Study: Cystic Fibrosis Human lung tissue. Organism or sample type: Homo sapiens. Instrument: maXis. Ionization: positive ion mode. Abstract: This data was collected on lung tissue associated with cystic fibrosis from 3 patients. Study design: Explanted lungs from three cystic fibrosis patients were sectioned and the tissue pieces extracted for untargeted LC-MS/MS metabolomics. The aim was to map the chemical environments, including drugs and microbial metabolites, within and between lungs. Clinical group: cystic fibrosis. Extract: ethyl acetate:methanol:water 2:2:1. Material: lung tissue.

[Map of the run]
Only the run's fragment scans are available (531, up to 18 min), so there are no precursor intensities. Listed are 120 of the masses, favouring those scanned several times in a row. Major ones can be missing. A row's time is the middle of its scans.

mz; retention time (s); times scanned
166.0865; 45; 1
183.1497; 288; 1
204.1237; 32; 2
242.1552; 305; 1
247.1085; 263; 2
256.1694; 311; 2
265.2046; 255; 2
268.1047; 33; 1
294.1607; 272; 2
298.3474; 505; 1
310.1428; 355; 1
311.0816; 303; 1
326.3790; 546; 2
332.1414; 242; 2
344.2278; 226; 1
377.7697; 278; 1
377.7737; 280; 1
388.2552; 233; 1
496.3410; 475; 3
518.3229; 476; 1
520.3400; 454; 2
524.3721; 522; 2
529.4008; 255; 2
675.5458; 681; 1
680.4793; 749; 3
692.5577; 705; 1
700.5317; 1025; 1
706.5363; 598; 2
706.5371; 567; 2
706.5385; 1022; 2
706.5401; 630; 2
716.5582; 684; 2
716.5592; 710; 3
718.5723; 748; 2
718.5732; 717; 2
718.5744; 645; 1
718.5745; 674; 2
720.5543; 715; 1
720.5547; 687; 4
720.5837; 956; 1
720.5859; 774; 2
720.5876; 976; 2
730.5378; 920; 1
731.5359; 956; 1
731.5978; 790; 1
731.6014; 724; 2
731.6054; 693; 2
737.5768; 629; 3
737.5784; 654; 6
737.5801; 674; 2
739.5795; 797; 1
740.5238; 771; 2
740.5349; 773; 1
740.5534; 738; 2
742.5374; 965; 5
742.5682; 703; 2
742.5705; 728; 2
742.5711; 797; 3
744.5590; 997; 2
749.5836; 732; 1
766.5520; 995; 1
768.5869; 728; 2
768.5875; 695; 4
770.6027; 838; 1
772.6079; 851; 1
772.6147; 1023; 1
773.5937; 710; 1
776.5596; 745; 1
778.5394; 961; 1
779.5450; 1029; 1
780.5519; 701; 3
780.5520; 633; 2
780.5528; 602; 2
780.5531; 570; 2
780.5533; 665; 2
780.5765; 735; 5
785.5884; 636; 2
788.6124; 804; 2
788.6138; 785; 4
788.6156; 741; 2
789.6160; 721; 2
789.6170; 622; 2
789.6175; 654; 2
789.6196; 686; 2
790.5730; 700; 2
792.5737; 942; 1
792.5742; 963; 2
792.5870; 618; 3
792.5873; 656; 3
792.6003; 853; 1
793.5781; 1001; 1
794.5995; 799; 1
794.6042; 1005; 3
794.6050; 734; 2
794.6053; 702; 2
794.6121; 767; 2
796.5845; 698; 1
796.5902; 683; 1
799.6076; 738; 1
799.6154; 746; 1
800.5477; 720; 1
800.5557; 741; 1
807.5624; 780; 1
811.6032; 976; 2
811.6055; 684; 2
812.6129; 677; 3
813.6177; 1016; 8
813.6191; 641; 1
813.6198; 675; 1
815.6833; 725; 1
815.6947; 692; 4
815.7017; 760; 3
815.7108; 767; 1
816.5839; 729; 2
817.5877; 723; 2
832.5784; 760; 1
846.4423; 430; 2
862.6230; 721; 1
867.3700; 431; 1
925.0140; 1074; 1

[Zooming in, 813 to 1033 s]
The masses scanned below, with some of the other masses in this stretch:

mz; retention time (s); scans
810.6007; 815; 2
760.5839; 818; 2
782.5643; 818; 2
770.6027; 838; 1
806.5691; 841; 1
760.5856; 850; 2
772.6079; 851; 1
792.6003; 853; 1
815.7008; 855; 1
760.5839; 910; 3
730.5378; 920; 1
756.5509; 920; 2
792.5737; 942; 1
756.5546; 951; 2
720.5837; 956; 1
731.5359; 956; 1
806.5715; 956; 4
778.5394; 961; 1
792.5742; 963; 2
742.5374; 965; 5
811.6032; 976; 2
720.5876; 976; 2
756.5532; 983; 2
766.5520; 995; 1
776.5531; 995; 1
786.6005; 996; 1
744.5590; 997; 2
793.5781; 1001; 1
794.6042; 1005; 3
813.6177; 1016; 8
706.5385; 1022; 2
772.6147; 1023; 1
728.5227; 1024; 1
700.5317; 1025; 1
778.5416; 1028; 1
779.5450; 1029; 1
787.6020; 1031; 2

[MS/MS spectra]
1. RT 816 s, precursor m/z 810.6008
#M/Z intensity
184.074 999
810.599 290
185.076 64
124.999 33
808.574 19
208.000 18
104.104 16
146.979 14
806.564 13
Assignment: [M+H]+ of PC 38:4, C46H84NO8P (rule-based lipid annotation).

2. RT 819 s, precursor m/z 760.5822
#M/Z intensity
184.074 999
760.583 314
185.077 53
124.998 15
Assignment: Ion C42H83NO8P+, likely [M+H]+ of C42H82NO8P; structure open. Confidence 0.96.

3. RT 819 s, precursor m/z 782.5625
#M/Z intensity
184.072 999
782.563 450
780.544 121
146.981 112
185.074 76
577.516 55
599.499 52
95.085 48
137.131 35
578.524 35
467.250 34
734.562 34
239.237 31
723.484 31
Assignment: Composition C42H82NNaO8P+; not identified further. Confidence 0.95. Likely class: Glycerophospholipids. This ion alone may not settle the call.
Assigned peaks:
  95.085 = C7H11+
  146.981 = C2H5NaO4P+
  782.563 = C42H82NNaO8P+ precursor

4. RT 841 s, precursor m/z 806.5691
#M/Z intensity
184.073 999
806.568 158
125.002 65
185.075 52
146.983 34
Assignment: Ion C46H81NO8P+, likely [M+H]+ of C46H80NO8P; structure open. Confidence 0.94. Likely class: Glycerophospholipids.

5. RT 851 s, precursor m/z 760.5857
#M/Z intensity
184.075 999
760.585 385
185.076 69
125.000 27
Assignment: Ion C42H83NO8P+, likely [M+H]+ of C42H82NO8P; structure open. Confidence 0.96. Likely class: Glycerophospholipids.

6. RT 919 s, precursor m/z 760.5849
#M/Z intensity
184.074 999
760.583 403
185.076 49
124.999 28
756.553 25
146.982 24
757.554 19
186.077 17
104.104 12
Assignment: Ion C42H83NO8P+, likely [M+H]+ of C42H82NO8P; structure open. Confidence 0.98. Likely class: Glycerophospholipids.

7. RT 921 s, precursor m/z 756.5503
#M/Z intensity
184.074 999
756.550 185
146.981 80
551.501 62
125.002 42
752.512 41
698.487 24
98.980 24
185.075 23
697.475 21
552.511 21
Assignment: Ion C42H79NO8P+, likely [M+H]+ of C42H78NO8P; structure open. Confidence 0.96.

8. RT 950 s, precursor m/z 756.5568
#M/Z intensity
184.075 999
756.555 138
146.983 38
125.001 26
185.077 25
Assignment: Ion C42H79NO8P+, likely [M+H]+ of C42H78NO8P; structure open. Confidence 0.98.

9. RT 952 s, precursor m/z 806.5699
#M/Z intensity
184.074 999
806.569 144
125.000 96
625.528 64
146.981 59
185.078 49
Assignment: Ion C46H81NO8P+, likely [M+H]+ of C46H80NO8P; structure open. Confidence 0.94. Likely class: Glycerophospholipids.

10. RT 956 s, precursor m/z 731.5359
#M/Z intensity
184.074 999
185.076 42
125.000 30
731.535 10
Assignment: Ion formula probably C39H76N2O8P+.

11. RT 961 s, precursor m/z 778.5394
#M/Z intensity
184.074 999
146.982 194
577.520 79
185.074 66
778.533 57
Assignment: Ion C44H77NO8P+, likely [M+H]+ of C44H76NO8P; structure open. Confidence 0.94.
Assigned peaks:
  577.520 = C37H69O4+
  778.533 = C44H77NO8P+ precursor

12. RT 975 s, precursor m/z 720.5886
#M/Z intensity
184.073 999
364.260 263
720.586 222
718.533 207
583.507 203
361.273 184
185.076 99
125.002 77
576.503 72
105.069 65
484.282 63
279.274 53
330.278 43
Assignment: ether phosphatidylcholine; PC O-32:0; C40H82NO7P; [M+H]+.
Assigned peaks:
  105.069 = C8H9+
  330.278 = C22H36NO+
  361.273 = C23H37O3+
  583.507 = C39H67O3+
  720.586 = C40H83NO7P+ precursor

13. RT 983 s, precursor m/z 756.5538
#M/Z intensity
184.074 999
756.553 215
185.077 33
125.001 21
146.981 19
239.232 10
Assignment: phosphatidylcholine; PC 34:3; C42H78NO8P; [M+H]+. Only the total of carbons and double bonds is known.

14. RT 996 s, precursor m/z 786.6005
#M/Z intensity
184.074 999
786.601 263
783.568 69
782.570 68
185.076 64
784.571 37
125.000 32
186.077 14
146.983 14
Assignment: Level 3: PC 36:2 | C44H84NO8P | [M+H]+.

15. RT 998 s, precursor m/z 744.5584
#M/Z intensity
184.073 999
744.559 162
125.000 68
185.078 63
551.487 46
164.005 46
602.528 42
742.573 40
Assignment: Ion C41H79NO8P+, likely [M+H]+ of C41H78NO8P; structure open. Confidence 0.97.
Assigned peaks:
  551.487 = C38H63O2+
  602.528 = C35H73NO4P+
  744.559 = C41H79NO8P+ precursor

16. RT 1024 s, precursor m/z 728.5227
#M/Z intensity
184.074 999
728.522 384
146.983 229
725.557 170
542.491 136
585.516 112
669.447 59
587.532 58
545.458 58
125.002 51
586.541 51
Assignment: Composition C38H76NNaO8P+; not identified further. Confidence 0.97. Likely class: Glycerophospholipids. This ion alone may not settle the call.
Assigned peaks:
  669.447 = C35H67NaO8P+
  728.522 = C38H76NNaO8P+ precursor

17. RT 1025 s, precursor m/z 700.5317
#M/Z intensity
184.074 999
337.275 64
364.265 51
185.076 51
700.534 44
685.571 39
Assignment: Ion formula probably C39H75NO7P+. Confidence 0.53.
Assigned peaks:
  337.275 = C21H37O3+
  700.534 = C39H75NO7P+ precursor

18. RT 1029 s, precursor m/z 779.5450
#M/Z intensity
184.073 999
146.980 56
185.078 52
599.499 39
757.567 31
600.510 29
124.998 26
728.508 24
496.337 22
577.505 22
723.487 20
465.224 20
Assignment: A weak lead: PC 36:6, C44H76NO8P, [M+H]+. What was isolated is the M+1 isotope of that ion. Confidence 0.68.

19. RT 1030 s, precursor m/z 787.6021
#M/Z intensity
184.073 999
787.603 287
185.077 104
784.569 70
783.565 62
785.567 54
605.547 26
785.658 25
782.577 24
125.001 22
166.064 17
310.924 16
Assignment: Ion formula probably C44H85NO8P+. What was isolated is the M+1 isotope of that ion. Confidence 0.83.

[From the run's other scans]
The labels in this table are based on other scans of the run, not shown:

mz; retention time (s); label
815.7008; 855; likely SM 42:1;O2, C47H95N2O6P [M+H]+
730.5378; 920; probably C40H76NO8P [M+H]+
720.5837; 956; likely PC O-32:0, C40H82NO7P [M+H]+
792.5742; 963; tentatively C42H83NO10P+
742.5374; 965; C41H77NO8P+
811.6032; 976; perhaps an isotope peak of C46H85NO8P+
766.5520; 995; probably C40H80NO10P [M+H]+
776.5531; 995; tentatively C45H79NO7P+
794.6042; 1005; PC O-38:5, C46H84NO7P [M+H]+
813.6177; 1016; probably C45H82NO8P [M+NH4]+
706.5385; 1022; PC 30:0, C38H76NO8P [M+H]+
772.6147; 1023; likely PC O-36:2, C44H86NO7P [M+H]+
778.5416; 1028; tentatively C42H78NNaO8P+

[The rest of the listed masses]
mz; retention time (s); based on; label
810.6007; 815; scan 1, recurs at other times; PC 38:4, C46H84NO8P [M+H]+ (perhaps background, or a peak's tail)
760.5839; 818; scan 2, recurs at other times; probably C42H82NO8P [M+H]+ (perhaps background, or a peak's tail)
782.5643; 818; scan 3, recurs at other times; probably C42H82NNaO8P+ (perhaps background, or a peak's tail)
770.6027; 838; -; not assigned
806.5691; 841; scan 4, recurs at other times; probably C46H80NO8P [M+H]+ (perhaps background, or a peak's tail)
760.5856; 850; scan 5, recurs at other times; probably C42H82NO8P [M+H]+ (perhaps background, or a peak's tail)
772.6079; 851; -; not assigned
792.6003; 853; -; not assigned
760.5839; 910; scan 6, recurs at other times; probably C42H82NO8P [M+H]+ (perhaps background, or a peak's tail)
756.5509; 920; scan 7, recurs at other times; probably C42H78NO8P [M+H]+ (perhaps background, or a peak's tail)
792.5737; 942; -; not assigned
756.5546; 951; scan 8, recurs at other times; probably C42H78NO8P [M+H]+ (perhaps background, or a peak's tail)
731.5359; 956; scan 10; tentatively C39H76N2O8P+
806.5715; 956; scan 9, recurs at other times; probably C46H80NO8P [M+H]+ (perhaps background, or a peak's tail)
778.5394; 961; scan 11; probably C44H76NO8P [M+H]+
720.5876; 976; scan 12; PC O-32:0, C40H82NO7P [M+H]+
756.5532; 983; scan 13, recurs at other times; PC 34:3, C42H78NO8P [M+H]+ (perhaps background, or a peak's tail)
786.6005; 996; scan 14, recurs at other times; PC 36:2, C44H84NO8P [M+H]+ (perhaps background, or a peak's tail)
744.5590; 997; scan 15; probably C41H78NO8P [M+H]+
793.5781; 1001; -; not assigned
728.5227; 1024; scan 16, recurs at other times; probably C38H76NNaO8P+ (perhaps background, or a peak's tail)
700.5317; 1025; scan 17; tentatively C39H75NO7P+
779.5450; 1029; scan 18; perhaps an isotope peak of C44H77NO8P+
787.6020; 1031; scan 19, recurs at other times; perhaps an isotope peak of C44H85NO8P+ (perhaps background, or a peak's tail)